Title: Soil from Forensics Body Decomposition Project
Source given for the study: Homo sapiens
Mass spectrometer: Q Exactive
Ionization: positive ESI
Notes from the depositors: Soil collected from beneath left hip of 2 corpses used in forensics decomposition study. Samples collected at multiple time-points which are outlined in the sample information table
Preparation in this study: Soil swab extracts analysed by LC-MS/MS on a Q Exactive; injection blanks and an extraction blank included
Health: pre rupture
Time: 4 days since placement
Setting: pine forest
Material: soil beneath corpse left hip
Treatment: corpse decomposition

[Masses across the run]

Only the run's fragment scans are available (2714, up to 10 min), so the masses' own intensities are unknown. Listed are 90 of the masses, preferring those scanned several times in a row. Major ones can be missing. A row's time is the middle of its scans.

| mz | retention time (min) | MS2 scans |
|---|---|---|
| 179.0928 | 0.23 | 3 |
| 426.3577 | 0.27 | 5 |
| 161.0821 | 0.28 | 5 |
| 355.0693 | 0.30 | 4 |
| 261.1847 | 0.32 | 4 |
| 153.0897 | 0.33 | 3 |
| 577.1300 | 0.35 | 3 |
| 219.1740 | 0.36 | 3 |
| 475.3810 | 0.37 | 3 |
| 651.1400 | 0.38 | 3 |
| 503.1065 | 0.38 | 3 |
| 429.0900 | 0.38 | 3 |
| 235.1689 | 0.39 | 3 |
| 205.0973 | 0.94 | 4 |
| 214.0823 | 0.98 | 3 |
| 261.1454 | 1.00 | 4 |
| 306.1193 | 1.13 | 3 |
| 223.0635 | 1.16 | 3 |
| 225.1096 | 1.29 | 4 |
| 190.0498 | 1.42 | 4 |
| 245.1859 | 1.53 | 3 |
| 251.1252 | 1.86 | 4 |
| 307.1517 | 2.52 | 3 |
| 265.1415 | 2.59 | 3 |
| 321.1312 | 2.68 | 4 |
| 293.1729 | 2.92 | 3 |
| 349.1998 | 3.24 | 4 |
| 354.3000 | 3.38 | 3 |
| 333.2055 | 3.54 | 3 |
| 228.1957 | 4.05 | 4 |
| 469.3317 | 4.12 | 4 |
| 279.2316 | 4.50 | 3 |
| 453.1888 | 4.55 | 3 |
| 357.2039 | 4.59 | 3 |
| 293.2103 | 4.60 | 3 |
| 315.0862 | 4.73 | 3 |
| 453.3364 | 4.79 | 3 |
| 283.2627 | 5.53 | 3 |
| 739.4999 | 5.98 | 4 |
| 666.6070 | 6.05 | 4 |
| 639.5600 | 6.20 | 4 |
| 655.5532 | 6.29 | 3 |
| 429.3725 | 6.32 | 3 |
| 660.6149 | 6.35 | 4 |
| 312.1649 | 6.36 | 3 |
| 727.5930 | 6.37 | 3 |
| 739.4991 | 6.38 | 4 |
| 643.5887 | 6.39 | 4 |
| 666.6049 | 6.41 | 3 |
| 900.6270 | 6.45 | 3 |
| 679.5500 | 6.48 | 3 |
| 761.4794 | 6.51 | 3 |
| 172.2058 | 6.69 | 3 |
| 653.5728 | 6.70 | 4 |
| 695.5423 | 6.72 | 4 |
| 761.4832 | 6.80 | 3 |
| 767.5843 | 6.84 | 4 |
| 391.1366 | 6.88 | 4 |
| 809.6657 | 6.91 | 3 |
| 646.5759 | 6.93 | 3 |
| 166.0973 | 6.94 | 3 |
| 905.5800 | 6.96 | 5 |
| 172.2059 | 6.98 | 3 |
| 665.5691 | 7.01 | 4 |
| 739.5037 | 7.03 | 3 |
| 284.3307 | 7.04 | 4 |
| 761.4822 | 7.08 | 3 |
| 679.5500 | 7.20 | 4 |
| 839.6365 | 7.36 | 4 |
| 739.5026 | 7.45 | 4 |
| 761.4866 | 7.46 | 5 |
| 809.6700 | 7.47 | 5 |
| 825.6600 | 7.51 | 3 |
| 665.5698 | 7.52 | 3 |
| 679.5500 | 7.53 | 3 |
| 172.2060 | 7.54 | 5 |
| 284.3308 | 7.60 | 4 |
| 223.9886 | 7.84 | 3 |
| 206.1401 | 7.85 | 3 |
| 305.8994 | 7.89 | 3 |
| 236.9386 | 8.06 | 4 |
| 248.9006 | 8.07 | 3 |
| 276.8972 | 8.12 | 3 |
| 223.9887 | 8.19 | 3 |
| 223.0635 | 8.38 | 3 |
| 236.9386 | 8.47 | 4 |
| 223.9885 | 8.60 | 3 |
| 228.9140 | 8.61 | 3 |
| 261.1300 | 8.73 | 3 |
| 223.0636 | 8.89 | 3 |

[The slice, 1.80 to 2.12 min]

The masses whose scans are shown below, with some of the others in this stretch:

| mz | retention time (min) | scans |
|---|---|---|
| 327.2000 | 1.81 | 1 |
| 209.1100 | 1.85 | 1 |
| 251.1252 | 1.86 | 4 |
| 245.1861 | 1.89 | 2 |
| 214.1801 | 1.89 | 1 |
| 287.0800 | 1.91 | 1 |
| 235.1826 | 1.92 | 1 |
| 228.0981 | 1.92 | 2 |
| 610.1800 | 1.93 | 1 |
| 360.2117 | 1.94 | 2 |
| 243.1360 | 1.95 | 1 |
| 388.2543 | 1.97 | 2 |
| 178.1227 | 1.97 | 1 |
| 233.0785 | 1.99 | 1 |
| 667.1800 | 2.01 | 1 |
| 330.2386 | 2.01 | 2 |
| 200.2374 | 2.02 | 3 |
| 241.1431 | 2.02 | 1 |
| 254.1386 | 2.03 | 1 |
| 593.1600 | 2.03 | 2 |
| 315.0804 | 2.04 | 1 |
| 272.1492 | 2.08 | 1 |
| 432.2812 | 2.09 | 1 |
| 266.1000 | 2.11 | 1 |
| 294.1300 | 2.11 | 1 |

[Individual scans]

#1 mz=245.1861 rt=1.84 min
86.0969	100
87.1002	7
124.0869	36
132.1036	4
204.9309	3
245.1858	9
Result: Tentatively Leucylleucine, CC(C)CC(N)C(=O)NC(CC(C)C)C(=O)O or a related isomer (C12H24N2O3, [M+H]+). (p = 0.52). Class: Carboxylic acids and derivatives.
Peaks:
  m/z 86.0969 C5H12N+
  m/z 245.1858 C12H25N2O3+ (precursor)

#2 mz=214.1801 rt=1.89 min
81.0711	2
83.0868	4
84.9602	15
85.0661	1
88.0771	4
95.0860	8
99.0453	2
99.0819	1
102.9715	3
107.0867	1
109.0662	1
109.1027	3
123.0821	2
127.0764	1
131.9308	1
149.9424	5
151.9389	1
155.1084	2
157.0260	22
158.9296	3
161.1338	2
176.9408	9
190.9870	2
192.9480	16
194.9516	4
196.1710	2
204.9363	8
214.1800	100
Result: Best ion formula, uncertain: C12H24NO2+.

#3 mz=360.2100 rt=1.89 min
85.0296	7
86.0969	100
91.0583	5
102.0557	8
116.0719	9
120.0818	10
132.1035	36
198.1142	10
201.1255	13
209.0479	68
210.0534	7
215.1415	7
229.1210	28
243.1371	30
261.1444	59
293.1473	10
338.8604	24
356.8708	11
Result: Fragments with one fitting formula: 102.0557 C4H8NO2+, 86.0969 C5H12N+.

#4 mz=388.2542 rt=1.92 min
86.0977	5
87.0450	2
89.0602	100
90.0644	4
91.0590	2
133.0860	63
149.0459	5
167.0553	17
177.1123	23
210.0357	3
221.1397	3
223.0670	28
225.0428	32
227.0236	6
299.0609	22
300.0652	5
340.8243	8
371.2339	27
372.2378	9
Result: Likely Octaethylene glycol, OCCOCCOCCOCCOCCOCCOCCOCCO (C16H34O9, [M+NH4]+). (p = 0.76). Class: Organooxygen compounds.
Possible structures for C16H34O9 [M+NH4]+ (probability):
  Octaethylene glycol, OCCOCCOCCOCCOCCOCCOCCOCCO: 76%
  not listed: 24%
Peaks:
  m/z 89.0602 C4H9O2+
  m/z 133.0860 C6H13O3+
  m/z 167.0553 C5H11O6+
  m/z 177.1123 C8H17O4+

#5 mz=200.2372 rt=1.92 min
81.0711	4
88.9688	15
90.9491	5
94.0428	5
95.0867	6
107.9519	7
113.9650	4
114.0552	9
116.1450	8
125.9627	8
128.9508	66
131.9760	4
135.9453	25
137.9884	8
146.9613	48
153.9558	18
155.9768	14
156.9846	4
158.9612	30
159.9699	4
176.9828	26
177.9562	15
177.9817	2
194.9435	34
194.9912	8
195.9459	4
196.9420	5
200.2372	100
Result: Likely inorganic or metal-containing ion. (p = 0.80)

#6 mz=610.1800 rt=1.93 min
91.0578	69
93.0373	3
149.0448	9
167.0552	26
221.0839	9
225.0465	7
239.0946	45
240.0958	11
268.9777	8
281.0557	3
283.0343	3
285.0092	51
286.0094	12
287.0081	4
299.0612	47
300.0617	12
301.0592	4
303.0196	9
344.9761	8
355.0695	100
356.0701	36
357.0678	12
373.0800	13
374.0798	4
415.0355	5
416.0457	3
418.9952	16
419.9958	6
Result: Likely siloxane background ion. (p = 0.95)

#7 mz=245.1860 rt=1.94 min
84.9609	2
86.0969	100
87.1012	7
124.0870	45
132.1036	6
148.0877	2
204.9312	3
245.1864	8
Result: Tentatively Leucylleucine, CC(C)CC(N)C(=O)NC(CC(C)C)C(=O)O or a related isomer (C12H24N2O3, [M+H]+). (p = 0.52).
Peaks:
  m/z 86.0969 C5H12N+
  m/z 245.1864 C12H25N2O3+ (precursor)

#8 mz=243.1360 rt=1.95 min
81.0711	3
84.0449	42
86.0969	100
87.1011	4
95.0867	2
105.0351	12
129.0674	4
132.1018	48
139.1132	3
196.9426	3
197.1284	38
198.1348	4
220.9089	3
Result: Fragments with one fitting formula: 86.0969 C5H12N+, 84.0449 C4H6NO+.

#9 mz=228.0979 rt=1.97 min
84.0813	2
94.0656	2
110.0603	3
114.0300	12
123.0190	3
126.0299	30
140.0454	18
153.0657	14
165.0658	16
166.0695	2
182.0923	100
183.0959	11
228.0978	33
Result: Ion C9H14N3O4+, likely [M+H]+ of C9H13N3O4; structure open. (p = 0.99).
Possible structures for C9H13N3O4 [M+H]+ (probability):
  CC(C)CC(N=C1NC(=O)C(=O)N1)C(=O)O (in silico): 14%
  not listed: 86%
Peaks:
  m/z 114.0300 C3H4N3O2+
  m/z 126.0299 C4H4N3O2+
  m/z 140.0454 C5H6N3O2+ loss of C4H8O2
  m/z 153.0657 C7H9N2O2+ loss of C2H5NO2
  m/z 165.0658 C8H9N2O2+ loss of CH5NO2
  m/z 182.0923 C8H12N3O2+ loss of CH2O2
  m/z 228.0978 C9H14N3O4+ (precursor)

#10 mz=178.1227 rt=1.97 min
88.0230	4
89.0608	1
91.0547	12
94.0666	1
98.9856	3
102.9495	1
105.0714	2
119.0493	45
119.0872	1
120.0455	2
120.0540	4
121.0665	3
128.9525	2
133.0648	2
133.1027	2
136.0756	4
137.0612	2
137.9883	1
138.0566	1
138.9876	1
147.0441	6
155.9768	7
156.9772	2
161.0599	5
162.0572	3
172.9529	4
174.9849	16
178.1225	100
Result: The ion is C11H16NO+. (p = 1.00).
Peaks:
  m/z 91.0547 C7H7+ loss of C4H9NO
  m/z 119.0493 C8H7O+ loss of C3H9N
  m/z 133.0648 C9H9O+ loss of C2H7N
  m/z 136.0756 C8H10NO+ loss of C3H6
  m/z 178.1225 C11H16NO+ (precursor)

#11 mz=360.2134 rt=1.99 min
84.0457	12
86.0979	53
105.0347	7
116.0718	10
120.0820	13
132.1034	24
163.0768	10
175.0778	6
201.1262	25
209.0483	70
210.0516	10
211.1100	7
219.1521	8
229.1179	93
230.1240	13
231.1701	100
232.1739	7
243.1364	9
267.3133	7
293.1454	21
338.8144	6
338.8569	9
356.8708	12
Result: Best ion formula, uncertain: C16H30N3O6+. This scan alone may not settle the call.

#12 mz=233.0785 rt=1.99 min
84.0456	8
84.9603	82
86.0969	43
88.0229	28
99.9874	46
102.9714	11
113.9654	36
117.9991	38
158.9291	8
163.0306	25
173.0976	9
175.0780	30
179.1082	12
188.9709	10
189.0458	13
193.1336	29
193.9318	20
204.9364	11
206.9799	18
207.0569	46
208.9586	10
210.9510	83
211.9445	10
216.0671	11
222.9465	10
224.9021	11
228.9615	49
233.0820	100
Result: Fragments with one fitting formula: 86.0969 C5H12N+.

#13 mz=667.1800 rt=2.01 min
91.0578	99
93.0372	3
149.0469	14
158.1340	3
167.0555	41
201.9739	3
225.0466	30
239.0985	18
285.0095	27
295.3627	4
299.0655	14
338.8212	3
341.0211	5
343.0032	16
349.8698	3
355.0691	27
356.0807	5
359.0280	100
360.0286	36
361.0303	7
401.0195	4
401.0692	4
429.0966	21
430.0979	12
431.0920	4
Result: Likely siloxane background ion. (p = 0.95)

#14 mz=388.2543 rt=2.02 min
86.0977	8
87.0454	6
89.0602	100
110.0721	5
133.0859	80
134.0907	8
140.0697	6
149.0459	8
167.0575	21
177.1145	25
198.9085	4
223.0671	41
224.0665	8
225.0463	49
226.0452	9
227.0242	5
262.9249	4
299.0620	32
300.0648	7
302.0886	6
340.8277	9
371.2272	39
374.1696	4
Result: The ion is C16H38NO9+. (p = 0.99).
Peaks:
  m/z 89.0602 C4H9O2+
  m/z 133.0859 C6H13O3+
  m/z 167.0575 C8H9NO3+•
  m/z 177.1145 C11H15NO+•
  m/z 371.2272 C16H35O9+ loss of NH3

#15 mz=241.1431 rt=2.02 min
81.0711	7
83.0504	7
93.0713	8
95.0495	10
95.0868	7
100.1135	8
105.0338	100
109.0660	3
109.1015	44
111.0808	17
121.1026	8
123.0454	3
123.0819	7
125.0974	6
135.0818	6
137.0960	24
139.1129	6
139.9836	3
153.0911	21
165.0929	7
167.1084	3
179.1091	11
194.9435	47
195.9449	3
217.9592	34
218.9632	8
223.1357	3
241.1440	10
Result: Best ion formula, uncertain: C13H21O4+. (p = 0.89).
Peaks:
  m/z 95.0495 C6H7O+
  m/z 105.0338 C7H5O+
  m/z 109.1015 C8H13+
  m/z 111.0808 C7H11O+
  m/z 137.0960 C9H13O+
  m/z 139.1129 C9H15O+
  m/z 153.0911 C9H13O2+ loss of C4H8O2
  m/z 241.1440 C13H21O4+ (precursor)

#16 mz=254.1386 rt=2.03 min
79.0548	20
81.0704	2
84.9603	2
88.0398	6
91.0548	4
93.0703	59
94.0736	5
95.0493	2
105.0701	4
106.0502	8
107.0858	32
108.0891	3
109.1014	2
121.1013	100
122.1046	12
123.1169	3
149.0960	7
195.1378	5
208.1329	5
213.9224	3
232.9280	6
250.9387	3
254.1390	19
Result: The ion is C13H20NO4+. (p = 1.00).
Peaks:
  m/z 79.0548 C6H7+
  m/z 88.0398 C3H6NO2+
  m/z 93.0703 C7H9+
  m/z 106.0502 C3H8NO3+
  m/z 107.0858 C8H11+
  m/z 149.0960 C10H13O+
  m/z 195.1378 C12H19O2+ loss of CHNO2
  m/z 208.1329 C12H18NO2+ loss of CH2O2
  m/z 254.1390 C13H20NO4+ (precursor)

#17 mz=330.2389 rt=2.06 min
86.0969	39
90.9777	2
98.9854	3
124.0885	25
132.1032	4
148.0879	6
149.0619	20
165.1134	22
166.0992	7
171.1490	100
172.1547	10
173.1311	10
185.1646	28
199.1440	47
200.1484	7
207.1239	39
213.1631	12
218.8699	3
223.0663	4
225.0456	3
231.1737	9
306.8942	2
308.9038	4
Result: Ion C16H32N3O4+, likely [M+H]+ of C16H31N3O4; structure open. (p = 0.97).
Possible structures for C16H31N3O4 [M+H]+ (probability):
  Val-Val-Ile, CCC(C)C(NC(=O)C(NC(=O)C(N)C(C)C)C(C)C)C(=O)O: 6%
  Val-Val-Leu, CC(C)CC(NC(=O)C(NC(=O)C(N)C(C)C)C(C)C)C(=O)O: 4%
  not listed: 90%
Peaks:
  m/z 86.0969 C5H12N+
  m/z 148.0879 C8H10N3+
  m/z 165.1134 C7H17O4+
  m/z 171.1490 C9H19N2O+
  m/z 185.1646 C10H21N2O+
  m/z 199.1440 C10H19N2O2+

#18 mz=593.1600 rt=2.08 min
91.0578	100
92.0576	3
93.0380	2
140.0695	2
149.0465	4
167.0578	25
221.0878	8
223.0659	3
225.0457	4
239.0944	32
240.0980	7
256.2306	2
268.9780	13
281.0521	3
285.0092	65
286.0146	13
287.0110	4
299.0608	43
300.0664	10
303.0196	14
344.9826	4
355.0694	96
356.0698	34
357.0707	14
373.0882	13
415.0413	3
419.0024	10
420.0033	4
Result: Likely siloxane background ion. (p = 0.95)

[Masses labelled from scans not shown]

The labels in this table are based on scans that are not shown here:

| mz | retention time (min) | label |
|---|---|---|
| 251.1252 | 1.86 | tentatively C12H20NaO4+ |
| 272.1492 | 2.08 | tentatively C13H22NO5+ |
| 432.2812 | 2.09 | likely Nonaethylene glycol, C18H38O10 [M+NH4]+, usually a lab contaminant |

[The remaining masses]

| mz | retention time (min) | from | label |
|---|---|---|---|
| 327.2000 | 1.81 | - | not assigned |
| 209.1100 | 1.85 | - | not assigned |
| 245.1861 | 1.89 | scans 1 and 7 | tentatively Leucylleucine or an isomer, C12H24N2O3 [M+H]+ |
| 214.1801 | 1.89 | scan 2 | tentatively C12H24NO2+ |
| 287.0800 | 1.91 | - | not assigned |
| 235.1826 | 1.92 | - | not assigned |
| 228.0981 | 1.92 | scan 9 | probably C9H13N3O4 [M+H]+ |
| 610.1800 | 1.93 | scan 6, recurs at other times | probably a siloxane background ion (perhaps background, or a peak's tail) |
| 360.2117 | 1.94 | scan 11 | tentatively C16H30N3O6+ |
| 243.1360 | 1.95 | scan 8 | not assigned |
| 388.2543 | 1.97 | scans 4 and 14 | likely Octaethylene glycol, C16H34O9 [M+NH4]+, usually a lab contaminant |
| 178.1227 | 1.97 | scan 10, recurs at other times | C11H16NO+ (perhaps background, or a peak's tail) |
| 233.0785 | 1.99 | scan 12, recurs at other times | not assigned (perhaps background, or a peak's tail) |
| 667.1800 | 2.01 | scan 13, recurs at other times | probably a siloxane background ion (perhaps background, or a peak's tail) |
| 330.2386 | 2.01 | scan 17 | probably C16H31N3O4 [M+H]+ |
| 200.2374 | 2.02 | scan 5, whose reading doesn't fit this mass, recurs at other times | not assigned (perhaps background, or a peak's tail) |
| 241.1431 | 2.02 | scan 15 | tentatively C13H21O4+ |
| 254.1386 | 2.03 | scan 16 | C13H20NO4+ |
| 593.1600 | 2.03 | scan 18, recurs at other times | probably a siloxane background ion (perhaps background, or a peak's tail) |
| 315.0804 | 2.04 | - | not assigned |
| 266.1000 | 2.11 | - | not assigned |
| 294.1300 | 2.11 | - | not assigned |